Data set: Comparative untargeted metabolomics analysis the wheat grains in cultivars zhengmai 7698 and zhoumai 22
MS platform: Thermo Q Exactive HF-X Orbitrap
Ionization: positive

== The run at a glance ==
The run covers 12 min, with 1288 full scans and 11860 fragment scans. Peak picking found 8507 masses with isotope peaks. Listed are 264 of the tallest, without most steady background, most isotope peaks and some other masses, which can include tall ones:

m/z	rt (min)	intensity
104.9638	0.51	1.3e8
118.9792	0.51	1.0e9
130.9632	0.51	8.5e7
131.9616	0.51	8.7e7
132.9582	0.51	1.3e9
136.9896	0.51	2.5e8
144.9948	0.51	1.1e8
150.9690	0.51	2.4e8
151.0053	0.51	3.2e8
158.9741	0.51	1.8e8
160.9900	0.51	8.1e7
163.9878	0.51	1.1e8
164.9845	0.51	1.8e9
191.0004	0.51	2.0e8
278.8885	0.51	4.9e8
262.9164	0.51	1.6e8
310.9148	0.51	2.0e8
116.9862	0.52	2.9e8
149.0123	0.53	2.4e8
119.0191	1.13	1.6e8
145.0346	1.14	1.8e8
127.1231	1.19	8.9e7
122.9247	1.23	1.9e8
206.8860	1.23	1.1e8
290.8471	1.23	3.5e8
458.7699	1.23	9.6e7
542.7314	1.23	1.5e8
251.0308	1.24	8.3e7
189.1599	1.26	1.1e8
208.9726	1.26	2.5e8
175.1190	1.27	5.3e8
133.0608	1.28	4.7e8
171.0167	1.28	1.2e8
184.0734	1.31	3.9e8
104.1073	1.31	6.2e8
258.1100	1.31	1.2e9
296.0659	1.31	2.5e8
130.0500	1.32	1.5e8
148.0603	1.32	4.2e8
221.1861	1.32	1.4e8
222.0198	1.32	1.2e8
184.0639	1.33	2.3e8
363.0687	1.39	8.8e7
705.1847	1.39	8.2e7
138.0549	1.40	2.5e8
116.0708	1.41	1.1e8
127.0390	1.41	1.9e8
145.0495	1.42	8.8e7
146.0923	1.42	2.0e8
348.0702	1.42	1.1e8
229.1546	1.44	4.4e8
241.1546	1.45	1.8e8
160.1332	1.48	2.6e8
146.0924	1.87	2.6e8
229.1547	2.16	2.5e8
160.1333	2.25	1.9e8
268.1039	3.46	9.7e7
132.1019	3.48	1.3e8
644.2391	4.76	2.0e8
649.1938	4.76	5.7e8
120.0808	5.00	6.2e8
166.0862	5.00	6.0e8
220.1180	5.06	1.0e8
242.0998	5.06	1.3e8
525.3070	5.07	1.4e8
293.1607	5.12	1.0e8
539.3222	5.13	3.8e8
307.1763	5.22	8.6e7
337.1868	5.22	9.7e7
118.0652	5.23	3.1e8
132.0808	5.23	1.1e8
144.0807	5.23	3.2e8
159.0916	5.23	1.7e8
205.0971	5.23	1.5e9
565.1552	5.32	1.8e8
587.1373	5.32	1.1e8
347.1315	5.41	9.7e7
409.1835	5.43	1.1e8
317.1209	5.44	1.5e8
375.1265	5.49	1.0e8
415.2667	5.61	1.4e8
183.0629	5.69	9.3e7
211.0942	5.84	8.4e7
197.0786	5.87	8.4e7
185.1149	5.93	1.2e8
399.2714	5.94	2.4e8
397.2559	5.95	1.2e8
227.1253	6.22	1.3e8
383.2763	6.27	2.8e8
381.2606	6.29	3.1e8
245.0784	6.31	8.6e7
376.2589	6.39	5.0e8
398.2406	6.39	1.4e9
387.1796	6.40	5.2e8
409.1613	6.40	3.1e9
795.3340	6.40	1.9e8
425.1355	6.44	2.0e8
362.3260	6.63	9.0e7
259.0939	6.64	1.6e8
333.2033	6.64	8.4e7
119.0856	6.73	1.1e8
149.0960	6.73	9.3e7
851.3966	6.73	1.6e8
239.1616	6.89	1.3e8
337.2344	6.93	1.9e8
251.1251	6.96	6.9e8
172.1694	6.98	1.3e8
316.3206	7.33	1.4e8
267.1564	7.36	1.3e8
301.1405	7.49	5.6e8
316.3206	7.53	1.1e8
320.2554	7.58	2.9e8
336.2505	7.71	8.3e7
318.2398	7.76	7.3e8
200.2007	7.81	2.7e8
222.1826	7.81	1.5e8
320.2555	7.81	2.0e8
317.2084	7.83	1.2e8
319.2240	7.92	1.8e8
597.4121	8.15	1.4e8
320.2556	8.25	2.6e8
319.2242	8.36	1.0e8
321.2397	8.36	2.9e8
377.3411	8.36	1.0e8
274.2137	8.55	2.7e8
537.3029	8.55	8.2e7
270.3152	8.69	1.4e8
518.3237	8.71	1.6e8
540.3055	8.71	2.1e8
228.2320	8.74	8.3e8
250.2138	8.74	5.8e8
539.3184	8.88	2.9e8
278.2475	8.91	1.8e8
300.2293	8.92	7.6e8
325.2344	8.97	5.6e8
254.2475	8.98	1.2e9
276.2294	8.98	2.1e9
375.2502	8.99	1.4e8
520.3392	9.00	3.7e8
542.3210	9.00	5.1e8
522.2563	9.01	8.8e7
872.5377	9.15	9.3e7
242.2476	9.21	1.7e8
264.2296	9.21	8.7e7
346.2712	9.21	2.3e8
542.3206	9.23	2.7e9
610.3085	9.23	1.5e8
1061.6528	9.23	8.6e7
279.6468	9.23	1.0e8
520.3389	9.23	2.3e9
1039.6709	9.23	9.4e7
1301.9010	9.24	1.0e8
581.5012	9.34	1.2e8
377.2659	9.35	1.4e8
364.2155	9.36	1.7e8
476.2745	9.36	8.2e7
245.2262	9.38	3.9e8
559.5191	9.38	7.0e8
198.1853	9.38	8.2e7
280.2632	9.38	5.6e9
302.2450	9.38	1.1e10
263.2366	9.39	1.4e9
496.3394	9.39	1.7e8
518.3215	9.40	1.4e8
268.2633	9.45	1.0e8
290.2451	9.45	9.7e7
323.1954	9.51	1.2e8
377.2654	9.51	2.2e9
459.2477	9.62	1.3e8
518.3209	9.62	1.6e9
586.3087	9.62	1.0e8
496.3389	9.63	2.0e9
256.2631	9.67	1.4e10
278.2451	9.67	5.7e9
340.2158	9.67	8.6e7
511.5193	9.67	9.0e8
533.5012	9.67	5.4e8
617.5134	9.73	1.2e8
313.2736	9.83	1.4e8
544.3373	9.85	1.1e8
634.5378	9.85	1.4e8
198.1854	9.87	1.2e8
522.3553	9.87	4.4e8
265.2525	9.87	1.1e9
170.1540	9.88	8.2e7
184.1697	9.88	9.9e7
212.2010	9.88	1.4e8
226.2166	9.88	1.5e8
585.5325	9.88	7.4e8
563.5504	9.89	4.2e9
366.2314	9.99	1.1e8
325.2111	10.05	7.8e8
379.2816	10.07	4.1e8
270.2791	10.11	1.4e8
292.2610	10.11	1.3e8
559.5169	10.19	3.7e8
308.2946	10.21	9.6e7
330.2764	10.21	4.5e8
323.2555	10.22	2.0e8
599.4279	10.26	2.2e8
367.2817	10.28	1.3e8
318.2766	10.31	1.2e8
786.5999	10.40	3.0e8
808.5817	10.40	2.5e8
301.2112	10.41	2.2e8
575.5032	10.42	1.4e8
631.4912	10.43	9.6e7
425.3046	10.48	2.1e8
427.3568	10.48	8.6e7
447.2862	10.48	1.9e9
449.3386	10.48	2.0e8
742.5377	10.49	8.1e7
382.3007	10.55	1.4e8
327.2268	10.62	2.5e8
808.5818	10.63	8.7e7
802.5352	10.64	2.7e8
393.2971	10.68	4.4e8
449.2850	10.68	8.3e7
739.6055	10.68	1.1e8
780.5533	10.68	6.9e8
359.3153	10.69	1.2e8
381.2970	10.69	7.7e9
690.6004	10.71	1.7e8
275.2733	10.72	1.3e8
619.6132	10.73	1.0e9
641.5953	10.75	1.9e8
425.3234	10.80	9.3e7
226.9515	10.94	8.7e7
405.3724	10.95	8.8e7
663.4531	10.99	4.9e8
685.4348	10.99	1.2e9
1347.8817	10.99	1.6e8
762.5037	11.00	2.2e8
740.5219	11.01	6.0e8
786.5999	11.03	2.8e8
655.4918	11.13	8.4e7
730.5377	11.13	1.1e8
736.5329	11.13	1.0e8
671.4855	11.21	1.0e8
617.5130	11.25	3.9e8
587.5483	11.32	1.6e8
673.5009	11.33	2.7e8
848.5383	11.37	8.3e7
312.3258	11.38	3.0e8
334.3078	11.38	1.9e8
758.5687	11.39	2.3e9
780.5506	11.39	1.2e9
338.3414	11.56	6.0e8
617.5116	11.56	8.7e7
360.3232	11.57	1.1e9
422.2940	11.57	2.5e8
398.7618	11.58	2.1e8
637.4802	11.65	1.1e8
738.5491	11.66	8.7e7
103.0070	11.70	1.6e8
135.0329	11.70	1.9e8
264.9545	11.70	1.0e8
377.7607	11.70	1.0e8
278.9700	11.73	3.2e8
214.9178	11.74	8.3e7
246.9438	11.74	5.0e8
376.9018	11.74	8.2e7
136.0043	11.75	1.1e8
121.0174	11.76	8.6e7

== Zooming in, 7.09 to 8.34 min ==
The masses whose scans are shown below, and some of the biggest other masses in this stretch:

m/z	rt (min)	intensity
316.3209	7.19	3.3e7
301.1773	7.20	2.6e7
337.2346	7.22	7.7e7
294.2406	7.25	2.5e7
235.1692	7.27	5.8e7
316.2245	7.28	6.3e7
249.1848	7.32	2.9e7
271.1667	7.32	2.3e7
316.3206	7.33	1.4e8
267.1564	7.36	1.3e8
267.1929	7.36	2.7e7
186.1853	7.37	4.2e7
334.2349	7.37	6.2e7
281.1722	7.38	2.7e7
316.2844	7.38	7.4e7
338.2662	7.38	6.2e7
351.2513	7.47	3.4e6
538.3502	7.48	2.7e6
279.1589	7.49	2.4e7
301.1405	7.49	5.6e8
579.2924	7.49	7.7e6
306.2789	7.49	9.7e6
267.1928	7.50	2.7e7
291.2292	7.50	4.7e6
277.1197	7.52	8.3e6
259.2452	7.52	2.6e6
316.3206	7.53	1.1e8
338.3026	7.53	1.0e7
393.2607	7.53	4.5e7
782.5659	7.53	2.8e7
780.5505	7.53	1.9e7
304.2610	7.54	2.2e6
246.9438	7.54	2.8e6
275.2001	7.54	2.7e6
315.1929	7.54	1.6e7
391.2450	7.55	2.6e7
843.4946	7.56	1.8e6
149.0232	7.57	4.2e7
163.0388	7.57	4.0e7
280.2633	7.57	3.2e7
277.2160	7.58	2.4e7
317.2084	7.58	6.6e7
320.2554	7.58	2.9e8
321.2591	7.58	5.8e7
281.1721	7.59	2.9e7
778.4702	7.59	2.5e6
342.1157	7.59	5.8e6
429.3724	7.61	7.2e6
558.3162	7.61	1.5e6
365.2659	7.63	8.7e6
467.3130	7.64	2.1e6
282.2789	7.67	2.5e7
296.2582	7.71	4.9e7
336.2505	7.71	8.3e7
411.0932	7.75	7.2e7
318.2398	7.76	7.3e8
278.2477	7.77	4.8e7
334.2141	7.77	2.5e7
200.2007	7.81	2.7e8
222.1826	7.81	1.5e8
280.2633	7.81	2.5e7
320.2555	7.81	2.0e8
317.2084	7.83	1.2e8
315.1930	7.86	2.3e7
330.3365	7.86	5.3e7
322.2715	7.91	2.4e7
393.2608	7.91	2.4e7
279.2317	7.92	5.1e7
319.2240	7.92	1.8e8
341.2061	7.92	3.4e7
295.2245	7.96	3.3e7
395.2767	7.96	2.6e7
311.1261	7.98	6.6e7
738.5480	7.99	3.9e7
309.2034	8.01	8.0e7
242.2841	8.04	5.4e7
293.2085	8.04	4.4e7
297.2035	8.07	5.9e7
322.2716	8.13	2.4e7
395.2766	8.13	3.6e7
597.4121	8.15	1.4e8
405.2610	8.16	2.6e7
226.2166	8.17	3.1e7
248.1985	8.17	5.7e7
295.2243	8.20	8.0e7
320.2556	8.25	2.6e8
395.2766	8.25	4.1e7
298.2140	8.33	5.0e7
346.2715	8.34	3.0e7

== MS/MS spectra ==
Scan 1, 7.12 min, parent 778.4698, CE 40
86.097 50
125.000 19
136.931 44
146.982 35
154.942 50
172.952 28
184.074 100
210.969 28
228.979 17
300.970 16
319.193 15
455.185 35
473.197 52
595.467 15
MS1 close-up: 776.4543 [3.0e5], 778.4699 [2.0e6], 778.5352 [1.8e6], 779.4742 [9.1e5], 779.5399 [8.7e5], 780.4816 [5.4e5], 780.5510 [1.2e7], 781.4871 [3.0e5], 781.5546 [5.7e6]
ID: Small ions: 86.097 C5H12N+.

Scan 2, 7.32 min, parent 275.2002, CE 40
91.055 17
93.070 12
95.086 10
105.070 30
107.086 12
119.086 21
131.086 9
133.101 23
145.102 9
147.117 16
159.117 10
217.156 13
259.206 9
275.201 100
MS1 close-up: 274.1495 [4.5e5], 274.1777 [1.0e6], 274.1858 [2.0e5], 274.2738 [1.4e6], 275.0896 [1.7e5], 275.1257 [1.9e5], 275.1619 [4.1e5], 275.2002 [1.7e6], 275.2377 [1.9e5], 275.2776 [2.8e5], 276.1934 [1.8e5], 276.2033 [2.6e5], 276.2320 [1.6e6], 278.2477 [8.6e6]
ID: Ion formula C18H27O2+; adduct and structure open. Estimated probability 1.00. Class: Fatty Acyls.
Peak assignments: 275.201 = C18H27O2+ (precursor); 159.117 = C12H15+ loss of C6H12O2; 147.117 = C11H15+ loss of C7H12O2; 145.102 = C11H13+ loss of C7H14O2; 133.101 = C10H13+ loss of C8H14O2; 131.086 = C10H11+ loss of C8H16O2; 119.086 = C9H11+ loss of C9H16O2; 107.086 = C8H11+ loss of C10H16O2; 105.070 = C8H9+ loss of C10H18O2; 95.086 = C7H11+ loss of C11H16O2; 93.070 = C7H9+ loss of C11H18O2; 91.055 = C7H7+ loss of C11H20O2

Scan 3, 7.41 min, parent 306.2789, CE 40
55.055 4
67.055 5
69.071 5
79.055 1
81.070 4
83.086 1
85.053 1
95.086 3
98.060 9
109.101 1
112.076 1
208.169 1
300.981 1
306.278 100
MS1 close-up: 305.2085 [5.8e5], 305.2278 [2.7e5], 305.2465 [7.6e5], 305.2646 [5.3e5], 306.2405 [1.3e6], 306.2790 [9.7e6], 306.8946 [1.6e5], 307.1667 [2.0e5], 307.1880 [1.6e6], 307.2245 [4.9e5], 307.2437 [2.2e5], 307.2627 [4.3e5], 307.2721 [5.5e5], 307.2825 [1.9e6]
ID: Likely formula C20H35NO ([M+H]+, ion C20H36NO+). Estimated probability 0.73.
Peak assignments: 306.278 = C20H36NO+ (precursor); 208.169 = C13H22NO+ loss of C7H14; 112.076 = C6H10NO+ loss of C14H26; 109.101 = C8H13+ loss of C12H23NO; 98.060 = C5H8NO+; 95.086 = C7H11+; 83.086 = C6H11+; 81.070 = C6H9+; 79.055 = C6H7+; 69.071 = C5H9+; 67.055 = C5H7+; 55.055 = C4H7+

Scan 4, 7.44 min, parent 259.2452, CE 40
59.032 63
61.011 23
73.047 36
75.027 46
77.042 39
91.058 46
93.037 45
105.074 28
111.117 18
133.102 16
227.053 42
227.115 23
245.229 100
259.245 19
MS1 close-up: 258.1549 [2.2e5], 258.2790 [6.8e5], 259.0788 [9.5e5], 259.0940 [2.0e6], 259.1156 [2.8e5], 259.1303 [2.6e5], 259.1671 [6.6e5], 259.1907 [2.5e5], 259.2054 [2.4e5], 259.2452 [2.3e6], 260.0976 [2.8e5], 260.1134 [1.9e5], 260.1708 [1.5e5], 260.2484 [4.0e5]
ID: No annotation. The spectrum may be mixed.

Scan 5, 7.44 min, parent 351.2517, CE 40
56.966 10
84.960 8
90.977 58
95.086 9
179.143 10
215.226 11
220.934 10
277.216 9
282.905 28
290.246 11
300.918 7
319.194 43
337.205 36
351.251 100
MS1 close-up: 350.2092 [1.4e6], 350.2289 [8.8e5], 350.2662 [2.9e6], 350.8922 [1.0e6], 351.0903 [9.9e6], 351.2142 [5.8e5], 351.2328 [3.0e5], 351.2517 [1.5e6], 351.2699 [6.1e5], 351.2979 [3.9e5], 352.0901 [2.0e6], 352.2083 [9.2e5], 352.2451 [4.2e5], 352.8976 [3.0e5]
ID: Small ions: 95.086 C7H11+. The spectrum may be mixed.

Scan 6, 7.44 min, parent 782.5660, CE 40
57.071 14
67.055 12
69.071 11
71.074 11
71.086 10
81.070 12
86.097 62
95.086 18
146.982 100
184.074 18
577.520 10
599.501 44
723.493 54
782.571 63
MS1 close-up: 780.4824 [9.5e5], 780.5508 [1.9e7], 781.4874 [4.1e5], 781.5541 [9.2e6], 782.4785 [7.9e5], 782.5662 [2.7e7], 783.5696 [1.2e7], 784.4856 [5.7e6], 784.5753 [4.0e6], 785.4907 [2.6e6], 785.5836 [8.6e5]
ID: Tentative composition C42H82NNaO8P+. Estimated probability 0.64. Class: Glycerophospholipids.
Peak assignments: 782.571 = C42H82NNaO8P+ (precursor); 723.493 = C39H73NaO8P+ loss of C3H9N; 599.501 = C37H68NaO4+ loss of C5H14NO4P; 146.982 = C2H5NaO4P+; 95.086 = C7H11+; 86.097 = C5H12N+; 81.070 = C6H9+; 71.086 = C5H11+; 69.071 = C5H9+; 67.055 = C5H7+; 57.071 = C4H9+

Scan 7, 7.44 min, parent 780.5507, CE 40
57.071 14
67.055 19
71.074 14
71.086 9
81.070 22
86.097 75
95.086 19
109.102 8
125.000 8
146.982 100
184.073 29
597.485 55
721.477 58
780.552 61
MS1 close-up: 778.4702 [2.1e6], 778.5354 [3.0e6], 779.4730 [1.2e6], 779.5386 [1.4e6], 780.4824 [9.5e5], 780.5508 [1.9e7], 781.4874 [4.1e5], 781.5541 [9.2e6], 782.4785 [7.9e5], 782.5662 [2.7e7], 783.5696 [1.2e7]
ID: Ion formula C42H80NNaO8P+; adduct and structure open. Estimated probability 0.96. Class: Glycerophospholipids.
Peak assignments: 780.552 = C42H80NNaO8P+ (precursor); 721.477 = C39H71NaO8P+ loss of C3H9N; 146.982 = C2H5NaO4P+; 109.102 = C8H13+; 95.086 = C7H11+; 86.097 = C5H12N+; 81.070 = C6H9+; 71.086 = C5H11+; 67.055 = C5H7+; 57.071 = C4H9+

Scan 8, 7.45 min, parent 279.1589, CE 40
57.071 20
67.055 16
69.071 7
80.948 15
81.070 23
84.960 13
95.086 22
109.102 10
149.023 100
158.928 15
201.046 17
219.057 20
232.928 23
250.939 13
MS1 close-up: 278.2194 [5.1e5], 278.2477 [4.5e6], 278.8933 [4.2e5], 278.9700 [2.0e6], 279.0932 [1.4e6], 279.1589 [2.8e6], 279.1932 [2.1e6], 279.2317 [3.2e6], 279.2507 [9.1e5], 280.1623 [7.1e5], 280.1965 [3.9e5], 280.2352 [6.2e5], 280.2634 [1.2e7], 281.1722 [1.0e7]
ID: Ion formula C16H23O4+; adduct and structure open. Estimated probability 1.00.
Peak assignments: 149.023 = C8H5O3+ loss of C8H18O; 109.102 = C8H13+ loss of C8H10O4; 95.086 = C7H11+ loss of C9H12O4; 81.070 = C6H9+ loss of C10H14O4; 69.071 = C5H9+; 67.055 = C5H7+; 57.071 = C4H9+
Structure candidates for C16H22O4 [M+H]+, most likely first: Dibutyl phthalate, CCCCOC(=O)c1ccccc1C(=O)OCCCC (10%); something else (90%)

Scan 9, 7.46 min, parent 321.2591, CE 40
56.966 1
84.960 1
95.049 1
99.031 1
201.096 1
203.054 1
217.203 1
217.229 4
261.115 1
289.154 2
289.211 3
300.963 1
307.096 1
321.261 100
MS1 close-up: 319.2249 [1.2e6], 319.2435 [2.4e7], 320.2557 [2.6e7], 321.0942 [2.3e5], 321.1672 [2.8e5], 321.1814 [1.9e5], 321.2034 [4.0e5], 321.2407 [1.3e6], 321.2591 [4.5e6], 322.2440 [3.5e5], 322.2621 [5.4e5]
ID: Unassigned.

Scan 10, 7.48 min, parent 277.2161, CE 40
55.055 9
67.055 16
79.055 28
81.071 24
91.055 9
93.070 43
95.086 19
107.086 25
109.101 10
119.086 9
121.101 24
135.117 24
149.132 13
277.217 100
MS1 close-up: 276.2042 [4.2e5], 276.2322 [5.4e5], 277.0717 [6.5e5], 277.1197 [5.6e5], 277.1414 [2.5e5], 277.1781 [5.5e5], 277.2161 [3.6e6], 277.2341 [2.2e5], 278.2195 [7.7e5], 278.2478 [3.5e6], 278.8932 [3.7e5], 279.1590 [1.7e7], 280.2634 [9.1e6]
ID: Ion formula C18H29O2+; adduct and structure open. Estimated probability 1.00.
Peak assignments: 277.217 = C18H29O2+ (precursor); 149.132 = C11H17+ loss of C7H12O2; 135.117 = C10H15+ loss of C8H14O2; 121.101 = C9H13+ loss of C9H16O2; 119.086 = C9H11+ loss of C9H18O2; 109.101 = C8H13+ loss of C10H16O2; 107.086 = C8H11+ loss of C10H18O2; 95.086 = C7H11+ loss of C11H18O2; 93.070 = C7H9+ loss of C11H20O2; 91.055 = C7H7+ loss of C11H22O2; 81.071 = C6H9+ loss of C12H20O2; 79.055 = C6H7+ loss of C12H22O2; 67.055 = C5H7+; 55.055 = C4H7+

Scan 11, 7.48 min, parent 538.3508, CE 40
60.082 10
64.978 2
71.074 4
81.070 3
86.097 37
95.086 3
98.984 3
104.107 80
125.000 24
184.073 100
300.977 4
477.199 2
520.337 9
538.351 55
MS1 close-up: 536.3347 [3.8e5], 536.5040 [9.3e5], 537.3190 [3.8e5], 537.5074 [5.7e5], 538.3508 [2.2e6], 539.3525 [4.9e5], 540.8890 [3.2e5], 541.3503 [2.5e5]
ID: [M+H]+ of LPC 18:1;O, C26H52NO8P. Estimated probability 0.90.
Peak assignments: 538.351 = C26H53NO8P+ (precursor); 184.073 = C5H15NO4P+; 125.000 = C2H6O4P+; 104.107 = C5H14NO+; 86.097 = C5H12N+; 60.082 = C3H10N+

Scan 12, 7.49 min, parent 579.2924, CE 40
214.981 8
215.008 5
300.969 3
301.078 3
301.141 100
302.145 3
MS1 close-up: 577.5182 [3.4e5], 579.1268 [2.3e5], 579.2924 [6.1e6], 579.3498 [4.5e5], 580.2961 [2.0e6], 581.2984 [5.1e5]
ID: Elutes with scan 8, and the two masses fit one molecule, C16H22O4, as [M+H]+ there and [2M+Na]+ here. So this ion is probably C32H44NaO8+.
Peak assignments: 301.141 = C16H22NaO4+; 214.981 = C5H4NaO8+

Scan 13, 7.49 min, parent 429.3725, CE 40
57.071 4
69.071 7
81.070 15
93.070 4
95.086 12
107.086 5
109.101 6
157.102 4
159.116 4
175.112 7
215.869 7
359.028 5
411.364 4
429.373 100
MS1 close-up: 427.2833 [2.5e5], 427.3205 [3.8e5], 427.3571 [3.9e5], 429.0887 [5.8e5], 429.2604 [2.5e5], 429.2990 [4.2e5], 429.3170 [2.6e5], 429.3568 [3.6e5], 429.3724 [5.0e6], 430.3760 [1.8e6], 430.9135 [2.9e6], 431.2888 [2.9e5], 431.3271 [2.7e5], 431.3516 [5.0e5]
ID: Ion formula C29H49O2+; adduct and structure open. Estimated probability 1.00.
Peak assignments: 429.373 = C29H49O2+ (precursor); 411.364 = C29H47O+ loss of H2O; 175.112 = C12H15O+; 159.116 = C12H15+; 157.102 = C12H13+; 109.101 = C8H13+; 107.086 = C8H11+; 95.086 = C7H11+; 93.070 = C7H9+; 81.070 = C6H9+; 69.071 = C5H9+; 57.071 = C4H9+

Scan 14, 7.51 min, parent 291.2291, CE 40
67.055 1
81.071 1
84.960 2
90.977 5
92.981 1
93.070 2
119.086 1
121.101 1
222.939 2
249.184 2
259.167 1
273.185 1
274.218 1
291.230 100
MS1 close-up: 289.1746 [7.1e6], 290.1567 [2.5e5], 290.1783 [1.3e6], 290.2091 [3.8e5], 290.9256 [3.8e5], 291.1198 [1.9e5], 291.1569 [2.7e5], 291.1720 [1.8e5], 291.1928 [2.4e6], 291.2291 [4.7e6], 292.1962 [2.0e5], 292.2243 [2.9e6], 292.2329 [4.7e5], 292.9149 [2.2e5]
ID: Small ions: 81.071 C6H9+.

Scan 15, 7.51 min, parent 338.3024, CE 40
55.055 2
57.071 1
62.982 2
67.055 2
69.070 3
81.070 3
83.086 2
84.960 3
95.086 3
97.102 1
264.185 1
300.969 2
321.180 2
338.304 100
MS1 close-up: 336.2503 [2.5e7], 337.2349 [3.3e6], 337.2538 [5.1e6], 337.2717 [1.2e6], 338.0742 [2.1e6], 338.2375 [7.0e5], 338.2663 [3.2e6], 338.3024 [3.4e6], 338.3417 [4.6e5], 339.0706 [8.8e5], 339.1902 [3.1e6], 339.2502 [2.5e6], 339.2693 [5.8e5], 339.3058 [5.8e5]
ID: Ion formula C19H41NNaO2+; adduct and structure open. This ion alone may not settle the call. Estimated probability 0.98.
Peak assignments: 338.304 = C19H41NNaO2+ (precursor); 97.102 = C7H13+; 95.086 = C7H11+; 83.086 = C6H11+; 81.070 = C6H9+; 69.070 = C5H9+; 67.055 = C5H7+; 57.071 = C4H9+; 55.055 = C4H7+

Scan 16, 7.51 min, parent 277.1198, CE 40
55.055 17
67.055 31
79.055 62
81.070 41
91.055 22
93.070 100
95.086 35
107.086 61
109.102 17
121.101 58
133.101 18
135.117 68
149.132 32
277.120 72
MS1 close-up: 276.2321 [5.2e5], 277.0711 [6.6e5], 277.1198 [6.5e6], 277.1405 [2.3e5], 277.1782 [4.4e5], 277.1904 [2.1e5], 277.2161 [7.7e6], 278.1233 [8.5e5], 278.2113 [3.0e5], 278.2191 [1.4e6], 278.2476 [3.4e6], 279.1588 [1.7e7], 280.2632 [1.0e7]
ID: Ranked ion formulas (unconfirmed): C12H22O5P+ 0.68; C17H18NaO2+ 0.09. Top candidate: [M+H]+ of C12H21O5P. If C12H22O5P+: fragments: 149.132 C11H17+, 135.117 C10H15+, 133.101 C10H13+, 121.101 C9H13+, 109.102 C8H13+, 107.086 C8H11+, 95.086 C7H11+, 93.070 C7H9+, 91.055 C7H7+, 81.070 C6H9+, 79.055 C6H7+, 67.055 C5H7+, 55.055 C4H7+. The spectrum may be mixed.

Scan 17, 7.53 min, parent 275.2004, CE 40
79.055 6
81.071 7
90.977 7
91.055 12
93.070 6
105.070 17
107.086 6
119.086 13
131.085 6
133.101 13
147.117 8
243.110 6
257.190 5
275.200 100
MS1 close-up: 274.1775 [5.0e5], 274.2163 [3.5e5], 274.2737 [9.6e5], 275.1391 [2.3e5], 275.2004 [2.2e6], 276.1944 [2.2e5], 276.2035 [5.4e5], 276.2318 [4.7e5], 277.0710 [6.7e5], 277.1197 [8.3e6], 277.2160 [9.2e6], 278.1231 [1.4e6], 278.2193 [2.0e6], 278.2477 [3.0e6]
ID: Ion formula C18H27O2+; adduct and structure open. Estimated probability 1.00. Class: Fatty Acyls.
Peak assignments: 275.200 = C18H27O2+ (precursor); 257.190 = C18H25O+ loss of H2O; 147.117 = C11H15+ loss of C7H12O2; 133.101 = C10H13+ loss of C8H14O2; 131.085 = C10H11+ loss of C8H16O2; 119.086 = C9H11+ loss of C9H16O2; 107.086 = C8H11+ loss of C10H16O2; 105.070 = C8H9+ loss of C10H18O2; 93.070 = C7H9+ loss of C11H18O2; 91.055 = C7H7+ loss of C11H20O2; 81.071 = C6H9+ loss of C12H18O2; 79.055 = C6H7+ loss of C12H20O2

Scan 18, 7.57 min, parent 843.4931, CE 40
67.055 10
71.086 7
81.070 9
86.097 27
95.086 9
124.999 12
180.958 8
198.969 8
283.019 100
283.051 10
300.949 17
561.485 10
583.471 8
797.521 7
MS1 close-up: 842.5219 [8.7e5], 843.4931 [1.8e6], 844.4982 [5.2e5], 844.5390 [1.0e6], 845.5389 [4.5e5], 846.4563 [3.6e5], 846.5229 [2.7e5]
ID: Small ions: 95.086 C7H11+, 86.097 C5H12N+, 81.070 C6H9+, 71.086 C5H11+, 67.055 C5H7+. Often a marker: 86.097 (leucine or isoleucine immonium); isomers are possible.

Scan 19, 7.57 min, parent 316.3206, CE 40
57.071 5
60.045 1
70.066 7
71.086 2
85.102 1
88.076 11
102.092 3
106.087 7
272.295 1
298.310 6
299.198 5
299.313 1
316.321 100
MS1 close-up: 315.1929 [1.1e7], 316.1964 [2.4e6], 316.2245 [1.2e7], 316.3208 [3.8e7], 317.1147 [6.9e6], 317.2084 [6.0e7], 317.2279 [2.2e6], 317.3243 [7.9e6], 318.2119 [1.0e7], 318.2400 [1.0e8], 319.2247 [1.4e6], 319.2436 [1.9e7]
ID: Level 3: related to the [M+H]+ ion of Lauryldiethanolamine, CCCCCCCCCCCCN(CCO)CCO, with +C3H6 (+42.0470 Da). So [M+H]+ of C19H41NO2. Suggests C3H6 more (longer chain). The formula is firmer than the structure.
Peak assignments: 316.321 = C19H42NO2+ (precursor); 298.310 = C19H40NO+ loss of H2O; 272.295 = C17H38NO+ loss of C2H4O; 106.087 = C4H12NO2+; 102.092 = C5H12NO+; 88.076 = C4H10NO+; 85.102 = C6H13+; 71.086 = C5H11+; 70.066 = C4H8N+; 60.045 = C2H6NO+; 57.071 = C4H9+

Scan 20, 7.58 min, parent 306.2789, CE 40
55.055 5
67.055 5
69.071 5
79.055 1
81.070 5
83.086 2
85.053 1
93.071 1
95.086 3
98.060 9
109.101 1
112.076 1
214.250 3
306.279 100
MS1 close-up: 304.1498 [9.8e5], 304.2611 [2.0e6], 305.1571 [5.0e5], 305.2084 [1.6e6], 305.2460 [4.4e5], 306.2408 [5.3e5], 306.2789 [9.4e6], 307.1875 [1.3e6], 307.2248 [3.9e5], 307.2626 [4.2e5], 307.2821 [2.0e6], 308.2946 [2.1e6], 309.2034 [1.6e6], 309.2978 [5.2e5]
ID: Ion formula C20H36NO+; adduct and structure open. May be an in-source fragment. Estimated probability 0.99.
Peak assignments: 306.279 = C20H36NO+ (precursor); 112.076 = C6H10NO+ loss of C14H26; 109.101 = C8H13+ loss of C12H23NO; 98.060 = C5H8NO+; 95.086 = C7H11+; 93.071 = C7H9+; 83.086 = C6H11+; 81.070 = C6H9+; 79.055 = C6H7+; 69.071 = C5H9+; 67.055 = C5H7+; 55.055 = C4H7+

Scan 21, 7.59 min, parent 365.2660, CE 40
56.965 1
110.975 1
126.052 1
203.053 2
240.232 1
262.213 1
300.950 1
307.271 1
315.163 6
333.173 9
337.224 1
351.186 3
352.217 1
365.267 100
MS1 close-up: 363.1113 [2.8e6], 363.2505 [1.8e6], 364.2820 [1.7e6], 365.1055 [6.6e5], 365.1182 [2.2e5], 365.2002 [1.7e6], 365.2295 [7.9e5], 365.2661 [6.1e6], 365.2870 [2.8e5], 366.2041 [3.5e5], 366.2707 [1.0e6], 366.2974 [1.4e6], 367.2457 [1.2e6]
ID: Tentative composition C20H38NaO4+. This spectrum alone may not be enough to confirm it.

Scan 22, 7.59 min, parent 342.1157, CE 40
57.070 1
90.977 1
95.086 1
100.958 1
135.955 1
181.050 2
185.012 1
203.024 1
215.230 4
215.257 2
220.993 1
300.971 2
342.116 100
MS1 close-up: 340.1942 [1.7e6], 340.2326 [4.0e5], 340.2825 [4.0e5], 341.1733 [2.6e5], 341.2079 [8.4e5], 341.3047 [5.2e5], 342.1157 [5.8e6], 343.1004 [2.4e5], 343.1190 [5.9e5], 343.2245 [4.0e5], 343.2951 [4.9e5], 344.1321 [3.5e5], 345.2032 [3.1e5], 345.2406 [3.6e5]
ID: Small ions: 95.086 C7H11+, 57.070 C4H9+.

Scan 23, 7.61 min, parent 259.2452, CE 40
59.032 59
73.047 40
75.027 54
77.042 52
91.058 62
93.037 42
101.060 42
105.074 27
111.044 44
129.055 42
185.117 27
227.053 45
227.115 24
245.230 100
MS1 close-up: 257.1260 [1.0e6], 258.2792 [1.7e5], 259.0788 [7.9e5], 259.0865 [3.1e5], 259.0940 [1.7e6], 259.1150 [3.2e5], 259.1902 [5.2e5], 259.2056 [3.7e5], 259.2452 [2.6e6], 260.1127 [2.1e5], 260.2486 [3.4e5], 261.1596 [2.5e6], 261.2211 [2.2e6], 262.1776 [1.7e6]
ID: No confident match or formula. The spectrum may be mixed.

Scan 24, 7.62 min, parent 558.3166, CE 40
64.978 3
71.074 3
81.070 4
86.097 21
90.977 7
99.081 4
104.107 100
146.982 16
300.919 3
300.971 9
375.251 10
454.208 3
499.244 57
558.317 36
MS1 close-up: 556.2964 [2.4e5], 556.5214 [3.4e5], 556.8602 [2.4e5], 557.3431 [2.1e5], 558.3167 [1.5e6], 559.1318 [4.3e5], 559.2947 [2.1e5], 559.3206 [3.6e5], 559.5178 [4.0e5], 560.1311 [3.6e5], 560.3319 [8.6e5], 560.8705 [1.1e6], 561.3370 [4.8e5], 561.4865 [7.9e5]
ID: Likely formula C26H50NO8P ([M+Na]+, ion C26H50NNaO8P+). Estimated probability 0.97. Class: Glycerophospholipids.
Peak assignments: 558.317 = C26H50NNaO8P+ (precursor); 499.244 = C23H41NaO8P+ loss of C3H9N; 375.251 = C21H36NaO4+ loss of C5H14NO4P; 146.982 = C2H5NaO4P+; 104.107 = C5H14NO+; 86.097 = C5H12N+; 81.070 = C6H9+

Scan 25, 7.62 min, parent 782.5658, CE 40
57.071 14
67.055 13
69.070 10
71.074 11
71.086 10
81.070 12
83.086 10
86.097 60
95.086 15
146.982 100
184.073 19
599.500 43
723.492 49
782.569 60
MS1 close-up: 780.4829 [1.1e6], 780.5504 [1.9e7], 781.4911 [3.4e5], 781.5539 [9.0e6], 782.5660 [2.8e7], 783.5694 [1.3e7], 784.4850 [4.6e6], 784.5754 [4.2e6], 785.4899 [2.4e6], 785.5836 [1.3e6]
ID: Tentative composition C42H82NNaO8P+. Estimated probability 0.64. Class: Glycerophospholipids.
Peak assignments: 782.569 = C42H82NNaO8P+ (precursor); 723.492 = C39H73NaO8P+ loss of C3H9N; 599.500 = C37H68NaO4+ loss of C5H14NO4P; 146.982 = C2H5NaO4P+; 95.086 = C7H11+; 86.097 = C5H12N+; 83.086 = C6H11+; 81.070 = C6H9+; 71.086 = C5H11+; 69.070 = C5H9+; 67.055 = C5H7+; 57.071 = C4H9+

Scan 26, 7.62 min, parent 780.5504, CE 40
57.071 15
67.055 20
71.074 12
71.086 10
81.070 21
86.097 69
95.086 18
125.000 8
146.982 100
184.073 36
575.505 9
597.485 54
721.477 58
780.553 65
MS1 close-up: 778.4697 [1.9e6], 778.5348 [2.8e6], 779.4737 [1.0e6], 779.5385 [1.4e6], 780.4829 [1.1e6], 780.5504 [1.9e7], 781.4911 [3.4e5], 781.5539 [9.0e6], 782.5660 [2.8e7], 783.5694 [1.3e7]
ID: Ion formula C42H80NNaO8P+; adduct and structure open. Estimated probability 0.96. Class: Glycerophospholipids.
Peak assignments: 780.553 = C42H80NNaO8P+ (precursor); 721.477 = C39H71NaO8P+ loss of C3H9N; 146.982 = C2H5NaO4P+; 95.086 = C7H11+; 86.097 = C5H12N+; 81.070 = C6H9+; 71.086 = C5H11+; 67.055 = C5H7+; 57.071 = C4H9+

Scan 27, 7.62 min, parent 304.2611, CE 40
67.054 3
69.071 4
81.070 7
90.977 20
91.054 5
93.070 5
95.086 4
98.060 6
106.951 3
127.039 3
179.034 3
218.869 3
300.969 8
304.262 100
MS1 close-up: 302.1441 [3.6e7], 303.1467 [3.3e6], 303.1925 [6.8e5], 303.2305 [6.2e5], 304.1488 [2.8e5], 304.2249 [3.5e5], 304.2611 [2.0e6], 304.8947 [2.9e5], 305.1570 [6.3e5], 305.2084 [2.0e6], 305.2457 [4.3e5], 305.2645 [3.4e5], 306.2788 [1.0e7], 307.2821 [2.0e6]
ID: Ion formula C18H35NNaO+; adduct and structure open. This ion alone may not settle the call.

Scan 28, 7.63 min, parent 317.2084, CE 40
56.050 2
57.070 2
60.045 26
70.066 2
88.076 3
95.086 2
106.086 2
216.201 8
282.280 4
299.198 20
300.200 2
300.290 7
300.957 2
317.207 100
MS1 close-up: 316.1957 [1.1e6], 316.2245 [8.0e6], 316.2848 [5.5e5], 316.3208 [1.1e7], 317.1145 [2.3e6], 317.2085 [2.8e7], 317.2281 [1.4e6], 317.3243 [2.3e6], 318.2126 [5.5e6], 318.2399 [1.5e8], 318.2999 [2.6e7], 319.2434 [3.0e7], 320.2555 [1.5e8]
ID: Tentative composition C15H29N2O5+. Estimated probability 0.64.
Peak assignments: 317.207 = C15H29N2O5+ (precursor); 299.198 = C15H27N2O4+ loss of H2O; 106.086 = C4H12NO2+; 95.086 = C7H11+; 88.076 = C4H10NO+; 70.066 = C4H8N+; 60.045 = C2H6NO+; 57.070 = C4H9+; 56.050 = C3H6N+

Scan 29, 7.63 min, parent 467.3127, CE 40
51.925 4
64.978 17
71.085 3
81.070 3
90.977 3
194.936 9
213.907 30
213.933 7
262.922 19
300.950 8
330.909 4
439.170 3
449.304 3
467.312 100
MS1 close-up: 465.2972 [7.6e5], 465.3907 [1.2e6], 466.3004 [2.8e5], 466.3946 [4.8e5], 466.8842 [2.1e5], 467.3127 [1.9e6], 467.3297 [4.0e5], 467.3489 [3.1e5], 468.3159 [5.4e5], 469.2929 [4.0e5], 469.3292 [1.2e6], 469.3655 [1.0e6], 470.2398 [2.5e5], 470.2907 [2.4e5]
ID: Losses from the precursor: H2O to 449.304. Small ions: 81.070 C6H9+, 71.085 C5H11+.

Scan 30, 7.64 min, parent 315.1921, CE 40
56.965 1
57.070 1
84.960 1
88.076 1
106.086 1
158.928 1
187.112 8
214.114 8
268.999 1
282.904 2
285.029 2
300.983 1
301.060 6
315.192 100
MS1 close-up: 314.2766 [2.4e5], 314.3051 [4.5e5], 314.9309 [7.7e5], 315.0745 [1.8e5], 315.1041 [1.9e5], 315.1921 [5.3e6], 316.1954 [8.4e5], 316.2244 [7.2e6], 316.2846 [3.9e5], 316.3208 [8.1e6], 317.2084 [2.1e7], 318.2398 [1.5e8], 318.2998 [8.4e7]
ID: Tentative composition C18H28NaO3+. This ion alone may not settle the call.

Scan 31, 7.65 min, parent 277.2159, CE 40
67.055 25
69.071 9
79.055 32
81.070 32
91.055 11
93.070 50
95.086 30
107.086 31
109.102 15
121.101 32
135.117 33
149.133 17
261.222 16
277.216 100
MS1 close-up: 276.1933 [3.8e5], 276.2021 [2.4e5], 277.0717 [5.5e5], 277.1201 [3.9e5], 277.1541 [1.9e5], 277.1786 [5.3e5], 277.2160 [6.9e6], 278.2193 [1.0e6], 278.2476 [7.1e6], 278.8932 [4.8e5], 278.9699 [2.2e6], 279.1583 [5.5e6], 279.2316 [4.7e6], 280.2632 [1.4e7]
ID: Ion formula C18H29O2+; adduct and structure open. Estimated probability 1.00. Class: Fatty Acyls.
Peak assignments: 277.216 = C18H29O2+ (precursor); 149.133 = C11H17+ loss of C7H12O2; 135.117 = C10H15+ loss of C8H14O2; 121.101 = C9H13+ loss of C9H16O2; 109.102 = C8H13+ loss of C10H16O2; 107.086 = C8H11+ loss of C10H18O2; 95.086 = C7H11+ loss of C11H18O2; 93.070 = C7H9+ loss of C11H20O2; 91.055 = C7H7+ loss of C11H22O2; 81.070 = C6H9+ loss of C12H20O2; 79.055 = C6H7+ loss of C12H22O2; 69.071 = C5H9+; 67.055 = C5H7+

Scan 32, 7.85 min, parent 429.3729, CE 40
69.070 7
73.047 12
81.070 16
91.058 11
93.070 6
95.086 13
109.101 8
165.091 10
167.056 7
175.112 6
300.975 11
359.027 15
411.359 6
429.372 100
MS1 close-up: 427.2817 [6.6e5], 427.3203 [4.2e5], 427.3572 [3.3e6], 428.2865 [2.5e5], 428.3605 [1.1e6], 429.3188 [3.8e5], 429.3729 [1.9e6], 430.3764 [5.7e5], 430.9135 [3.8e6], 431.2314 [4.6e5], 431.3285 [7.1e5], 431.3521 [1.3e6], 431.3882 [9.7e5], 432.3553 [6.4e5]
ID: Likely formula C29H48O2 ([M+H]+, ion C29H49O2+). Estimated probability 0.89.
Peak assignments: 429.372 = C29H49O2+ (precursor); 175.112 = C12H15O+; 165.091 = C10H13O2+; 109.101 = C8H13+; 95.086 = C7H11+; 93.070 = C7H9+; 81.070 = C6H9+; 69.070 = C5H9+
Structure candidates for C29H48O2 [M+H]+, most likely first: CCC(CCC(C)C1CCC2C3C(=O)C=C4CC(O)CCC4(C)C3CCC12C)C(C)C (28%); CCC(CCC(C)C1CCC2C3C(C=O)=C4CC(O)CCC4(C)C3CCC12C)C(C)C (6%); 1alpha-Hydroxyvitamin D5, C=C1C(=CC=C2CCCC3(C)C2CCC3C(C)CCC(CC)C(C)C)CC(O)CC1O (3%); Stigmastane-3,6-dione, CCC(CCC(C)C1CCC2C3CC(=O)C4CC(=O)CCC4(C)C3CCC12C)C(C)C (3%); something else (60%)

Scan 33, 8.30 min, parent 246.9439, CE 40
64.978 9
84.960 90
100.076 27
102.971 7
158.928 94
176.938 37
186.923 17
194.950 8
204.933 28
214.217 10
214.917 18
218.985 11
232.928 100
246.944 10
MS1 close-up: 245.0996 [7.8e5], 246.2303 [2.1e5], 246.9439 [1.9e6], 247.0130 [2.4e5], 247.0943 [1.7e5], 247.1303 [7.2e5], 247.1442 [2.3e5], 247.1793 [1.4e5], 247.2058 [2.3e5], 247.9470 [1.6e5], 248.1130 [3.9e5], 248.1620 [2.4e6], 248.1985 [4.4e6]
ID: Likely inorganic or metal-containing ion. Estimated probability 0.80. The spectrum may be mixed.

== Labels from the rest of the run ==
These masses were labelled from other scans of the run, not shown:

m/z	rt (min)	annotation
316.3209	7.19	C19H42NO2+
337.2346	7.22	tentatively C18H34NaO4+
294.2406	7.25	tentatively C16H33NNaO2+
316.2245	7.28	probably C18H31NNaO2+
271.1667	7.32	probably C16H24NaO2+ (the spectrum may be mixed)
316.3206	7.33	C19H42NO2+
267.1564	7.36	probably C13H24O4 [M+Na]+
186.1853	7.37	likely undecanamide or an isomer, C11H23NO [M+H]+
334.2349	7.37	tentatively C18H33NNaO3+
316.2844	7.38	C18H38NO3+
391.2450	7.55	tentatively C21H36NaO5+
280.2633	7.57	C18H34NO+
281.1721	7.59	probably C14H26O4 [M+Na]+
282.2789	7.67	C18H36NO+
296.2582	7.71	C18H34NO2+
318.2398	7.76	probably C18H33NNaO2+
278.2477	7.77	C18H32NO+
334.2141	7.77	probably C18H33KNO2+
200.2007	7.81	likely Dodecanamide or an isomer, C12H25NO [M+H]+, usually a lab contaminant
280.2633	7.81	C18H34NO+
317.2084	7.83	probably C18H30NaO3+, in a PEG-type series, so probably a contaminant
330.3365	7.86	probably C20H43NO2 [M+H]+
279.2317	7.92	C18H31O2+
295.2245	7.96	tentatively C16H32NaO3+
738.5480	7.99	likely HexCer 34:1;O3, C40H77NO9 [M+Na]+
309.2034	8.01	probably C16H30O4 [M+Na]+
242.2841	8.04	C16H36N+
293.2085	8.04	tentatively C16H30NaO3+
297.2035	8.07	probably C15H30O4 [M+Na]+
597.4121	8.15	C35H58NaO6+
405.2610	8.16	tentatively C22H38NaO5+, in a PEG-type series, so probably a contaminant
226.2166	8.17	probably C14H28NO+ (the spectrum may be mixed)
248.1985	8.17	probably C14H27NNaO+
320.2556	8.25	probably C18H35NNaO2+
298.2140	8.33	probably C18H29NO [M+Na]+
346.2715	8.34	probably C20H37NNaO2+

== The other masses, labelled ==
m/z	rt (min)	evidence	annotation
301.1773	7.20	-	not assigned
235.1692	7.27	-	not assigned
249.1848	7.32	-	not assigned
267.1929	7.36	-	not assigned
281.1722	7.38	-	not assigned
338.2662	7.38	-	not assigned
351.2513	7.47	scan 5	not assigned
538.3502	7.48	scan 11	LPC 18:1;O, C26H52NO8P [M+H]+
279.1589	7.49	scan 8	C16H23O4+, which with 301.1405 and 579.2924 fits [M+H]+ of C16H22O4
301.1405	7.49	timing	probably [M+Na]+ of the molecule that gives 279.1589 (C16H22O4)
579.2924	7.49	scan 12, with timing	probably [2M+Na]+ of the molecule that gives 279.1589 (C16H22O4)
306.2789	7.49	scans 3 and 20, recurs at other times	probably C20H35NO [M+H]+ (perhaps background, or a peak's tail)
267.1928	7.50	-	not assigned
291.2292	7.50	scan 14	not assigned
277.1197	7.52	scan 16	not assigned
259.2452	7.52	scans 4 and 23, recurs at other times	not assigned (perhaps background, or a peak's tail)
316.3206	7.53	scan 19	probably C19H41NO2 [M+H]+
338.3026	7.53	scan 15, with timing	probably [M+Na]+ of the molecule that gives 316.3206 (C19H41NO2)
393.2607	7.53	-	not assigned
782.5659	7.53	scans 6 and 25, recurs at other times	tentatively C42H82NNaO8P+ (perhaps background, or a peak's tail)
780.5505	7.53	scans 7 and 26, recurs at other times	C42H80NNaO8P+ (perhaps background, or a peak's tail)
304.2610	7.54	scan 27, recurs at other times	probably C18H35NNaO+ (perhaps background, or a peak's tail)
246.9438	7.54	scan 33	probably an inorganic or metal-containing ion
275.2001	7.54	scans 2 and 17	C18H27O2+
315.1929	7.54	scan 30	tentatively C18H28NaO3+
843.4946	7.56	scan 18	not assigned
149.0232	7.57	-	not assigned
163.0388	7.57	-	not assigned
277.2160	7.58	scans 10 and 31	C18H29O2+
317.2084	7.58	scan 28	tentatively C15H29N2O5+
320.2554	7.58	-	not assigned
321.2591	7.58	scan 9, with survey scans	probably an isotope peak of 320.2554
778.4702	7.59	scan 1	not assigned
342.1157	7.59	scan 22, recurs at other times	not assigned (perhaps background, or a peak's tail)
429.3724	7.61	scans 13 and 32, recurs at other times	probably C29H48O2 [M+H]+ (perhaps background, or a peak's tail)
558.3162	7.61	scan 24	probably C26H50NO8P [M+Na]+
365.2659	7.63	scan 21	tentatively C20H38NaO4+
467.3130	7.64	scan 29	not assigned
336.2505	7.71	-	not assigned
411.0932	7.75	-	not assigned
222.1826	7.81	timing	probably [M+Na]+ of the molecule that gives 200.2007 (likely Dodecanamide or an isomer), usually a lab contaminant
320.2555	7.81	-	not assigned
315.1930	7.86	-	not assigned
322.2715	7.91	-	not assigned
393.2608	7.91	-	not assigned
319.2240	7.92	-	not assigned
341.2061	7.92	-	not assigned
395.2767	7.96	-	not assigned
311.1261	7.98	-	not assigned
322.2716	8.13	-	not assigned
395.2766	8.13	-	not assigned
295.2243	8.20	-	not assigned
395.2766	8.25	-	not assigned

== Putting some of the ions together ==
- At 7.49 min, 3 masses probably come from one molecule, C16H22O4: 279.1589 [M+H]+, 301.1405 [M+Na]+ and 579.2924 [2M+Na]+.
- At 7.53 min, 2 masses probably come from one molecule, C19H41NO2: 316.3206 [M+H]+ and 338.3026 [M+Na]+.
- At 7.81 min, 2 masses probably come from one molecule, likely Dodecanamide or an isomer (C12H25NO), usually a lab contaminant: 200.2007 [M+H]+ and 222.1826 [M+Na]+.